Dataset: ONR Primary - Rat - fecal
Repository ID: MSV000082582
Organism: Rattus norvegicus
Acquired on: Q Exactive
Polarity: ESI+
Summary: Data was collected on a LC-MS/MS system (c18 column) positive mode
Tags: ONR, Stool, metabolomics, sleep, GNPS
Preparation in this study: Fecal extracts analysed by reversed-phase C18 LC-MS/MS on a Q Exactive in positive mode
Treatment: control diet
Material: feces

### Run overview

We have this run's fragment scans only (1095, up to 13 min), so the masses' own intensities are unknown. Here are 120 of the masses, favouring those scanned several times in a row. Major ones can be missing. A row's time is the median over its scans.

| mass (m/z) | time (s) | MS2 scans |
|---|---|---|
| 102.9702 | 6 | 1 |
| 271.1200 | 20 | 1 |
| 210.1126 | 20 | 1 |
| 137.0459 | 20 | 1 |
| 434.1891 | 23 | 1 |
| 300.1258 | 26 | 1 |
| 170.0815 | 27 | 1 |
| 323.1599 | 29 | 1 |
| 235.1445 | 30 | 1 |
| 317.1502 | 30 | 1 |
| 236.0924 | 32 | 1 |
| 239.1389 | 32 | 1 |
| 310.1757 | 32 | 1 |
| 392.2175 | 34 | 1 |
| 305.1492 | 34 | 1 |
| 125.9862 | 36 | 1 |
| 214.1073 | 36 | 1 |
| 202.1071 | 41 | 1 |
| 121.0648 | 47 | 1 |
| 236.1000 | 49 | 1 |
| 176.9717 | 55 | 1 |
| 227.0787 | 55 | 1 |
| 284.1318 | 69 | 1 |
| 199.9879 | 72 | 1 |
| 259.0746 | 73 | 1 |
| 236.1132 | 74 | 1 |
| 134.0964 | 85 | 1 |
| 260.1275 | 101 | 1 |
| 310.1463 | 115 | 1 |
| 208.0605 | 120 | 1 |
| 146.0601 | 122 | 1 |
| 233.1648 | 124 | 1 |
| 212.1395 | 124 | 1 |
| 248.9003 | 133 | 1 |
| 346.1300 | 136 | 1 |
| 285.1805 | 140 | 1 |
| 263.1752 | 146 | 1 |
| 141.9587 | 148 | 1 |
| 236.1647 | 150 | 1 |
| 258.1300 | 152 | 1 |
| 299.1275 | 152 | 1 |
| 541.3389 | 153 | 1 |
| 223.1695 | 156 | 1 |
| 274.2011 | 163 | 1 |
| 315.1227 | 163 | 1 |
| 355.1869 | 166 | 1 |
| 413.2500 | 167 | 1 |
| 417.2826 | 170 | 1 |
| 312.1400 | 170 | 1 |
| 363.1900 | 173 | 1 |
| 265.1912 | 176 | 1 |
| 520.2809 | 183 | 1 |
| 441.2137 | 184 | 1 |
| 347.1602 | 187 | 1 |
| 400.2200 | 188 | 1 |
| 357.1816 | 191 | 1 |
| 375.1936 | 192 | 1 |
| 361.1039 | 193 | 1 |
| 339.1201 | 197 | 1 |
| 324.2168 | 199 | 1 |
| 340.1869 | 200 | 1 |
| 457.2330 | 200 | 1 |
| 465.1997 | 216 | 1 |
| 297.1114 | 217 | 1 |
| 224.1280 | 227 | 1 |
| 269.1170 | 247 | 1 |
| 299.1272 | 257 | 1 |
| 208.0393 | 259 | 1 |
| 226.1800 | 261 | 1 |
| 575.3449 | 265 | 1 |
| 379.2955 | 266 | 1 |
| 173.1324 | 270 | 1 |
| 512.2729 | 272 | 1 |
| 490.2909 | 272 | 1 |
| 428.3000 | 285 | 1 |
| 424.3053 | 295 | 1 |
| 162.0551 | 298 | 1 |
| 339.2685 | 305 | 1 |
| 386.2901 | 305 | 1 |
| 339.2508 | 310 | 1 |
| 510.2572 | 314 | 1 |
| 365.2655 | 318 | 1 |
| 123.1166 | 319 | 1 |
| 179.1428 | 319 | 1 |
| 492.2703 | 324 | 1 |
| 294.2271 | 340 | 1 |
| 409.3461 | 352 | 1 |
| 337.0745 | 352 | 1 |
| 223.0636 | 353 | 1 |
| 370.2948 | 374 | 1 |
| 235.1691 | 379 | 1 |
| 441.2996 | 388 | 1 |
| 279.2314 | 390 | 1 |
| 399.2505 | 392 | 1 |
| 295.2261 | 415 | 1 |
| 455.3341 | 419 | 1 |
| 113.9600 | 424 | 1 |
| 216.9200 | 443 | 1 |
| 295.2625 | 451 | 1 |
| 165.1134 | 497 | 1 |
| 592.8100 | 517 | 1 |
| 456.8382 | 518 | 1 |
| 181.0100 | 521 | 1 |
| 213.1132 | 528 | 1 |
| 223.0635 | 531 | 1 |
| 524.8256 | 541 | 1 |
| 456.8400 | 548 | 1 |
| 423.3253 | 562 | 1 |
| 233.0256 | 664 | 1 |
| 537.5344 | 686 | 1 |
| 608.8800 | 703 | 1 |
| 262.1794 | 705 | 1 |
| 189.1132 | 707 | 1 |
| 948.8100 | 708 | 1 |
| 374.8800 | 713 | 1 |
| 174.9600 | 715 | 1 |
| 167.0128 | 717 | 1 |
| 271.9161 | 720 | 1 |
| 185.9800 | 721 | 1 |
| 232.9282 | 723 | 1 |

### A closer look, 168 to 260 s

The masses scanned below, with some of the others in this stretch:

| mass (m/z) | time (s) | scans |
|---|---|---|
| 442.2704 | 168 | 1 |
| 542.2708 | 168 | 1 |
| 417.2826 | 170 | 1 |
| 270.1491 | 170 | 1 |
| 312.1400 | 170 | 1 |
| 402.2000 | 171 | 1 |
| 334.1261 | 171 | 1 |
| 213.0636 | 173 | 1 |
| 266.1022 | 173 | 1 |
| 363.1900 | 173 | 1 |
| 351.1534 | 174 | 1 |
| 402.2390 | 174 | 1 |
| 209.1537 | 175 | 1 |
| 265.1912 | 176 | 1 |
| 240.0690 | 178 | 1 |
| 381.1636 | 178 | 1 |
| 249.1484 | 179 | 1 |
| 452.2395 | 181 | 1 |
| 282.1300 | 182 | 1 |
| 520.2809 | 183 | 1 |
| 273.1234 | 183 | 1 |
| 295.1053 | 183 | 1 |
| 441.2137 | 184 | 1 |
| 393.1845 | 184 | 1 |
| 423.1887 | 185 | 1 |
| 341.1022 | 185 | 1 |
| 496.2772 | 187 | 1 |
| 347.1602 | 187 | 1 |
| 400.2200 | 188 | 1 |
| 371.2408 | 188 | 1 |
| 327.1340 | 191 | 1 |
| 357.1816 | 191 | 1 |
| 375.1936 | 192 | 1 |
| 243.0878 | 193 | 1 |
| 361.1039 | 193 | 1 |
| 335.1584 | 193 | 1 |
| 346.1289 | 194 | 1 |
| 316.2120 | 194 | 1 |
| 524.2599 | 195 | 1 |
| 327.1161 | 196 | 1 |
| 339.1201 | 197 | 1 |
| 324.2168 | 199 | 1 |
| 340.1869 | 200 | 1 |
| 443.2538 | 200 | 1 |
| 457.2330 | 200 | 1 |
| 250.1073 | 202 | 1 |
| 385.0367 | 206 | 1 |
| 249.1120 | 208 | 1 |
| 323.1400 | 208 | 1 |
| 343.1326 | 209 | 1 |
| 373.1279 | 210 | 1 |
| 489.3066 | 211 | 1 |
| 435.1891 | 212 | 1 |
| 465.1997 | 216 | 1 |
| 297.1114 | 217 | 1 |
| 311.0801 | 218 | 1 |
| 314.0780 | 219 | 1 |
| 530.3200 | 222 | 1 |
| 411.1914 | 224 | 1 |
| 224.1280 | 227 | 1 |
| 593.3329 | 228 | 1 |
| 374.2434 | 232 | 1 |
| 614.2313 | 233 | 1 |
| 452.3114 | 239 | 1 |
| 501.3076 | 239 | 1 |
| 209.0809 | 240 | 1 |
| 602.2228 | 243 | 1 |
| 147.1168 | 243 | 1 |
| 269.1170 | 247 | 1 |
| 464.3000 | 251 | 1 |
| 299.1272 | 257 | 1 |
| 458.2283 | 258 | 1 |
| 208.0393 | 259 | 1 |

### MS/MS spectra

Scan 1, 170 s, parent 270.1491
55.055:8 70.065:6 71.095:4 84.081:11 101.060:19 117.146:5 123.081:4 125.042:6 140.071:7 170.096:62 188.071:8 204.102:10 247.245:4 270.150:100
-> Ion formula probably C17H20NO2+.
Peak assignments:
- 55.055 = C4H7+
- 70.065 = C4H8N+
- 84.081 = C5H10N+
- 101.060 = C5H9O2+
- 123.081 = C8H11O+
- 140.071 = C7H10NO2+
- 170.096 = C12H12N+
- 188.071 = C11H10NO2+ loss of C6H10
- 204.102 = C12H14NO2+ loss of C5H6
- 270.150 = precursor

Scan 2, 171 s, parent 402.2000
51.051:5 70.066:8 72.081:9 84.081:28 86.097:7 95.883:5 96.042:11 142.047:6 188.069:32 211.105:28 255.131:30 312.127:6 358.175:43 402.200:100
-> Likely formula C19H29N3O5 ([M+Na]+, ion C19H29N3NaO5+).
Peak assignments:
- 70.066 = C4H8N+
- 72.081 = C4H10N+
- 84.081 = C5H10N+
- 86.097 = C5H12N+
- 96.042 = C3H7NNaO+
- 142.047 = C4H9NNaO3+
- 188.069 = C9H11NNaO2+
- 211.105 = C8H16N2NaO3+
- 255.131 = C10H20N2NaO4+
- 402.200 = precursor
Possible structures for C19H29N3O5 [M+Na]+ (probability):
- Thr-Ile-Phe, CCC(C)C(NC(=O)C(N)C(C)O)C(=O)NC(Cc1ccccc1)C(=O)O: 0.11
- none of these: 0.89

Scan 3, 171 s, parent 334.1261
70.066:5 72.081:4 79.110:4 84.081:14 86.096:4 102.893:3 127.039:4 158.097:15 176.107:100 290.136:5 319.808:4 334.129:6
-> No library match. Candidate ion formulas, none certain: C15H21NNaO6+, score 0.20. By mass alone: 158.097 C11H12N+, 84.081 C5H10N+.

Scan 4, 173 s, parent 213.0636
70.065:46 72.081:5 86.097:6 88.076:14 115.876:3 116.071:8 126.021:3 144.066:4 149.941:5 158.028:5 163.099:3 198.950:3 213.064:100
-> Ion formula probably C10H10N2NaO2+. This ion alone may not settle the call.
Peak assignments:
- 70.065 = C4H8N+
- 213.064 = precursor

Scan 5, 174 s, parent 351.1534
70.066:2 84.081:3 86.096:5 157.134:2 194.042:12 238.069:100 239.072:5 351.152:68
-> Ion formula probably C15H24N2NaO6+. This ion alone may not settle the call.
Peak assignments:
- 86.096 = C5H12N+
- 194.042 = C7H9NNaO4+
- 238.069 = C9H13NNaO5+
- 351.152 = precursor

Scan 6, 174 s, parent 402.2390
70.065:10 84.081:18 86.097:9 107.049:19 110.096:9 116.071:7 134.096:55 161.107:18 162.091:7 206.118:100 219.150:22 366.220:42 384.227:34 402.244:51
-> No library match. Candidate ion formulas, none certain: C22H32N3O4+, score 0.86. Top candidate: [M+H]+ of C22H31N3O4. Assuming C22H32N3O4+: fragments: 384.227 C22H30N3O3+, 366.220 C22H28N3O2+, 219.150 C13H19N2O+, 206.118 C12H16NO2+, 162.091 C10H12NO+, 161.107 C10H13N2+, 134.096 C9H12N+, 116.071 C5H10NO2+, 110.096 C7H12N+, 107.049 C7H7O+, 86.097 C5H12N+, 84.081 C5H10N+, 70.065 C4H8N+. Losses from the precursor: 2 H2O to 366.220.

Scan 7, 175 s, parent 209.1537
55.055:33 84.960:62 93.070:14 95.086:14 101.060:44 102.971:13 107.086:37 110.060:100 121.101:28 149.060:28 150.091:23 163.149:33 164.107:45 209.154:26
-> Ion formula probably C13H21O2+. Much of the strong signal is not assigned to this ion.

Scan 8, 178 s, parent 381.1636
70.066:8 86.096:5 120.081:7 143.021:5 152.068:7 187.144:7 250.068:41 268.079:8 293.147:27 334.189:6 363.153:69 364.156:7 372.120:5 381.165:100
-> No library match. Candidate ion formulas, none certain: C16H26N2NaO7+, score 0.09. Losses from the precursor: H2O to 363.153. By mass alone: 120.081 C8H10N+, 86.096 C5H12N+, 70.066 C4H8N+.

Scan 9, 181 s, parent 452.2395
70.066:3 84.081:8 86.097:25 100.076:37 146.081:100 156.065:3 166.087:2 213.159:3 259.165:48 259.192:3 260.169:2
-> Likely formula C22H33N3O7 ([M+H]+, ion C22H34N3O7+).
Peak assignments:
- 84.081 = C5H10N+
- 86.097 = C5H12N+
- 100.076 = C5H10NO+
- 146.081 = C6H12NO3+
- 259.165 = C12H23N2O4+

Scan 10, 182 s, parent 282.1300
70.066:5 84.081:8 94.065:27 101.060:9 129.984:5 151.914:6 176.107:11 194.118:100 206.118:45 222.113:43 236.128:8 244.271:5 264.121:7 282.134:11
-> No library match. Candidate ion formulas, none certain: C12H21NNaO5+, score 0.15. By mass alone: 101.060 C5H9O2+, 94.065 C6H8N+, 84.081 C5H10N+, 70.066 C4H8N+.

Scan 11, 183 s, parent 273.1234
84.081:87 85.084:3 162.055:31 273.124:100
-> Ion formula probably C15H17N2O3+.
Peak assignments:
- 84.081 = C5H10N+
- 162.055 = C9H8NO2+
- 273.124 = precursor

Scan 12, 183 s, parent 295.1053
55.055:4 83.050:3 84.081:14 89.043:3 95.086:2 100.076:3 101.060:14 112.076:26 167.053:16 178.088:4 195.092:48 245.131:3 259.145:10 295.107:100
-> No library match. No confident formula. By mass alone: 112.076 C6H10NO+, 101.060 C5H9O2+, 100.076 C5H10NO+, 95.086 C7H11+, 84.081 C5H10N+, 83.050 C5H7O+, 55.055 C4H7+.

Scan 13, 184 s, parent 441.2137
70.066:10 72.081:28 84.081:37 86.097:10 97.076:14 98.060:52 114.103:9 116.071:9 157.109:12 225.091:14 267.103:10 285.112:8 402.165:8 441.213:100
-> Likely formula C23H28N4O5 ([M+H]+, ion C23H29N4O5+).
Peak assignments:
- 70.066 = C4H8N+
- 72.081 = C4H10N+
- 84.081 = C5H10N+
- 86.097 = C5H12N+
- 97.076 = C5H9N2+
- 98.060 = C5H8NO+
- 114.103 = C5H12N3+
- 116.071 = C5H10NO2+
- 157.109 = C6H13N4O+
- 225.091 = C15H13O2+
- 267.103 = C17H15O3+
- 285.112 = C17H17O4+
- 441.213 = precursor
Possible structures for C23H28N4O5 [M+H]+ (probability):
- N=C(N)NCCCCNC(=O)C1c2cc(CCC(=O)O)ccc2OC1c1ccc(O)cc1 (in silico): 0.13
- N=C(N)NCCCCNC(=O)C1C(c2ccc(O)cc2)C(C(=O)O)C1c1ccc(O)cc1 (in silico): 0.03
- none of these: 0.84

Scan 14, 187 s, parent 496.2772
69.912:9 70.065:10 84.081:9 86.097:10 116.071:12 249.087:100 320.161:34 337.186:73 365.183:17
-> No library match. No confident formula. By mass alone: 116.071 C5H10NO2+, 86.097 C5H12N+, 84.081 C5H10N+, 70.065 C4H8N+.

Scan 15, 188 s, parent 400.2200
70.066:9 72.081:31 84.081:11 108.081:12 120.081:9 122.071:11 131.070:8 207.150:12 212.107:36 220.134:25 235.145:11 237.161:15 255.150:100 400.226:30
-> Tentatively Val-Ile-Phe, CCC(C)C(NC(=O)C(N)C(C)C)C(=O)NC(Cc1ccccc1)C(=O)O or a related isomer (C20H31N3O4, [M+Na]+). This ion alone may not settle the call.
Peak assignments:
- 70.066 = C4H8N+
- 72.081 = C4H10N+
- 84.081 = C5H10N+
- 108.081 = C7H10N+
- 120.081 = C8H10N+
- 122.071 = C6H8N3+
- 131.070 = C6H11O3+
- 207.150 = C12H19N2O+
- 212.107 = C14H14NO+
- 220.134 = C13H18NO2+
- 255.150 = C16H19N2O+
- 400.226 = precursor

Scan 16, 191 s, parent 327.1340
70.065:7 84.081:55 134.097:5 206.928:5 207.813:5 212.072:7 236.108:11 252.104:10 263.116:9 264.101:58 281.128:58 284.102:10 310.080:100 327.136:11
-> Likely formula C18H18N2O4 ([M+H]+, ion C18H19N2O4+). A better scan would help confirm this.
Peak assignments:
- 70.065 = C4H8N+
- 84.081 = C5H10N+
- 134.097 = C9H12N+
- 236.108 = C16H14NO+ loss of C2H5NO3
- 264.101 = C17H14NO2+ loss of CH5NO2
- 281.128 = C17H17N2O2+ loss of CH2O2
- 327.136 = precursor
Possible structures for C18H18N2O4 [M+H]+ (probability):
- NC(CCCCN1C(=O)c2cccc3cccc(c23)C1=O)C(=O)O (in silico): 0.13
- none of these: 0.87

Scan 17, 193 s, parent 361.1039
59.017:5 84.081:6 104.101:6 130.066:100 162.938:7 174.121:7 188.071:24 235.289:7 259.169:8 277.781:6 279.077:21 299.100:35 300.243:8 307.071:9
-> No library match. Candidate ion formulas, none certain: C17H17N2O7+, score 0.21. By mass alone: 130.066 C9H8N+, 84.081 C5H10N+.

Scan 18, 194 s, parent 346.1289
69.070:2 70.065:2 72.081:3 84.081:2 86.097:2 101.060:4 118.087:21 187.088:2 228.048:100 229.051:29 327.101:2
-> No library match. Candidate ion formulas, none certain: C13H25NNaO6S+, score 0.16. By mass alone: 118.087 C5H12NO2+.

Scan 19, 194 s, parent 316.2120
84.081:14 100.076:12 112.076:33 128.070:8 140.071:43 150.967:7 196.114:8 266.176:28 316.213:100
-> Likely formula C16H29NO5 ([M+H]+, ion C16H30NO5+).
Peak assignments:
- 84.081 = C5H10N+
- 100.076 = C5H10NO+
- 112.076 = C6H10NO+
- 128.070 = C6H10NO2+
- 140.071 = C7H10NO2+
- 266.176 = C15H24NO3+
- 316.213 = precursor

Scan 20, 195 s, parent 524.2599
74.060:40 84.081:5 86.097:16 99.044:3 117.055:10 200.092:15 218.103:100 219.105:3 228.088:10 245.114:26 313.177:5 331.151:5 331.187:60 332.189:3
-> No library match. Candidate ion formulas, none certain: C25H38N3O9+, score 0.10. By mass alone: 117.055 C5H9O3+, 86.097 C5H12N+, 74.060 C3H8NO+.

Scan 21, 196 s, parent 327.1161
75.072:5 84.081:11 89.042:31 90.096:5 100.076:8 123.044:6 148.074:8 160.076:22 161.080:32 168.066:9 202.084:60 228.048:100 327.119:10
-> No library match. No confident formula. By mass alone: 168.066 C8H10NO3+, 123.044 C7H7O2+, 100.076 C5H10NO+, 84.081 C5H10N+.

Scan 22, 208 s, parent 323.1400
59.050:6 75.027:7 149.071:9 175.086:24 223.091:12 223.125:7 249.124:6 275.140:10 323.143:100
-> Ion formula probably C16H23N2O3S+.
Peak assignments:
- 59.050 = C3H7O+
- 75.027 = C3H7S+
- 149.071 = C8H9N2O+
- 175.086 = C10H11N2O+
- 223.091 = C11H15N2OS+
- 249.124 = C13H17N2O3+ loss of C3H6S
- 275.140 = C15H19N2O3+ loss of CH4S
- 323.143 = precursor

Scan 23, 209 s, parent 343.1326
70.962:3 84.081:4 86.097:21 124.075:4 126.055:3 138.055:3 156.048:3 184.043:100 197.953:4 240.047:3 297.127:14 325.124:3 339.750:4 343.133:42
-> Ion formula probably C15H23N2O5S+.
Peak assignments:
- 86.097 = C5H12N+
- 184.043 = C8H10NO2S+
- 297.127 = C14H21N2O3S+ loss of CH2O2
- 343.133 = precursor

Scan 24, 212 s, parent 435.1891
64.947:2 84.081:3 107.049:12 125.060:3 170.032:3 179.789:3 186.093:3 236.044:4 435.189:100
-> Ion formula probably C23H28N2NaO5+.
Peak assignments:
- 84.081 = C5H10N+
- 107.049 = C7H7O+
- 125.060 = C7H9O2+
- 170.032 = C6H6N2O4+•
- 186.093 = C12H12NO+
- 435.189 = precursor

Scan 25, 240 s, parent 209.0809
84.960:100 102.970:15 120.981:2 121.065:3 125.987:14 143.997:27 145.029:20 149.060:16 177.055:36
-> Composition C11H13O4+; not identified further. A better scan would help confirm this. Much of the strong signal is not assigned to this ion.

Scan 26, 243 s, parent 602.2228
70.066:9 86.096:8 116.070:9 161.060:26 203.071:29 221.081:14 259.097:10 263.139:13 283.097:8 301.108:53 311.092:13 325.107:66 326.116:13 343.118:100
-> Likely formula C30H32O12 ([M+NH4]+, ion C30H36NO12+).
Peak assignments:
- 161.060 = C10H9O2+
- 203.071 = C12H11O3+
- 221.081 = C12H13O4+
- 259.097 = C15H15O4+
- 283.097 = C17H15O4+
- 301.108 = C17H17O5+
- 311.092 = C18H15O5+
- 325.107 = C19H17O5+
- 326.116 = C19H18O5+•
- 343.118 = C19H19O6+

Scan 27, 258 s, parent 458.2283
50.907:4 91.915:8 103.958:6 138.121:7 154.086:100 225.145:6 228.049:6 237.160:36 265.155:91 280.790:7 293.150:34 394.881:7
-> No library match. Candidate ion formulas, none certain: C24H32N3O6+, score 0.44.

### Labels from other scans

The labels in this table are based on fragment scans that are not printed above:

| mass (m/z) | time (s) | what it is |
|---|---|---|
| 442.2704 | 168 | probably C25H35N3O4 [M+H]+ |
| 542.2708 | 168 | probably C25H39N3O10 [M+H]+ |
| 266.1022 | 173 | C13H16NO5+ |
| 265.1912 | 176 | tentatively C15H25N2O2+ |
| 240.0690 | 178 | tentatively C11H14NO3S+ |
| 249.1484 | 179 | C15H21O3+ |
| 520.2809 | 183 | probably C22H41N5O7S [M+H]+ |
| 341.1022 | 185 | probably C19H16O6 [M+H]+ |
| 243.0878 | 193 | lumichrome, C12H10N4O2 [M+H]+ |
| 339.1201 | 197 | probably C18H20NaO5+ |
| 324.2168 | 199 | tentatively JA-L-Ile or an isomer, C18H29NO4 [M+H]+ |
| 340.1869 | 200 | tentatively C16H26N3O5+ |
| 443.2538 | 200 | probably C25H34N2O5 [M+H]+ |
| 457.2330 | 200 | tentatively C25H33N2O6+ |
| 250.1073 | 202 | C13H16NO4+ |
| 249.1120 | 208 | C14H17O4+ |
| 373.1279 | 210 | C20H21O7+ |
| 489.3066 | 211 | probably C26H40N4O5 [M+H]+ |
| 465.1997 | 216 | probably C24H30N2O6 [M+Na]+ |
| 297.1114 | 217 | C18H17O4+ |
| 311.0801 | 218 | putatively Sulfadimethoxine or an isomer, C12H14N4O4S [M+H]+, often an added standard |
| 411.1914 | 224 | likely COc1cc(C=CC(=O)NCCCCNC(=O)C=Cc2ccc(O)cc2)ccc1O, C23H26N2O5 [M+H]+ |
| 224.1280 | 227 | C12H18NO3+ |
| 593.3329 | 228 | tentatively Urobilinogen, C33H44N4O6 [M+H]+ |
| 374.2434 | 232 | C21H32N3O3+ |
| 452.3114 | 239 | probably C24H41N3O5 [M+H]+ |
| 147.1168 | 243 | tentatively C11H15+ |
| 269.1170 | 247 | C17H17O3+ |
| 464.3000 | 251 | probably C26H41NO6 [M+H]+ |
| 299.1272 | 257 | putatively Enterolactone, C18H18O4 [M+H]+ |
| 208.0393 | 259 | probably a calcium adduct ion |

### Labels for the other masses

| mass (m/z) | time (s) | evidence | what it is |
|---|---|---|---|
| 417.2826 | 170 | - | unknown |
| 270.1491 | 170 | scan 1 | tentatively C17H20NO2+ |
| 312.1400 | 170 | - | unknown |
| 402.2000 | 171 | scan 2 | probably C19H29N3O5 [M+Na]+ |
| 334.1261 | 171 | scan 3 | unknown |
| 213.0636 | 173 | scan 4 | tentatively C10H10N2NaO2+ |
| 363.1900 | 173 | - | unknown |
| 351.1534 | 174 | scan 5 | tentatively C15H24N2NaO6+ |
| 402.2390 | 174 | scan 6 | unknown |
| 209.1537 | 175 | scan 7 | tentatively C13H21O2+ (the spectrum may be mixed) |
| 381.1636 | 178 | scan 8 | unknown |
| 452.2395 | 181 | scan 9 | probably C22H33N3O7 [M+H]+ |
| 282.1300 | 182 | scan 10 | unknown |
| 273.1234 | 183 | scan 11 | tentatively C15H17N2O3+ |
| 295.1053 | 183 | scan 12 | unknown |
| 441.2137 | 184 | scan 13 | probably C23H28N4O5 [M+H]+ |
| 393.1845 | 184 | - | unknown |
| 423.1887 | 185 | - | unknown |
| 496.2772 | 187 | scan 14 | unknown |
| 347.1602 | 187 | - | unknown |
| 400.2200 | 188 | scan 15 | tentatively Val-Ile-Phe or an isomer, C20H31N3O4 [M+Na]+ |
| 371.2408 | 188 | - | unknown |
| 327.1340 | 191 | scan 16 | probably C18H18N2O4 [M+H]+ |
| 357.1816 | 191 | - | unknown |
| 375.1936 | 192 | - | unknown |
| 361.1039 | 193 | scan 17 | unknown |
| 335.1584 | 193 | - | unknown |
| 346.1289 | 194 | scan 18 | unknown |
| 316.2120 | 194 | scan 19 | probably C16H29NO5 [M+H]+ |
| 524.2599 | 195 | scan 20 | unknown |
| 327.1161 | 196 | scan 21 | unknown |
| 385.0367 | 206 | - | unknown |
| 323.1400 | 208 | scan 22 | tentatively C16H23N2O3S+ |
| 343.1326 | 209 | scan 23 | tentatively C15H23N2O5S+ |
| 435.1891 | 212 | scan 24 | tentatively C23H28N2NaO5+ |
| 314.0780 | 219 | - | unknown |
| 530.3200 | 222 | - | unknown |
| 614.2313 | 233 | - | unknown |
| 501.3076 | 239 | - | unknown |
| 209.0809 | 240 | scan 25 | probably C11H13O4+ (the spectrum may be mixed) |
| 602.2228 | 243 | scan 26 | probably C30H32O12 [M+NH4]+ |
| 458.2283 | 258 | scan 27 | unknown |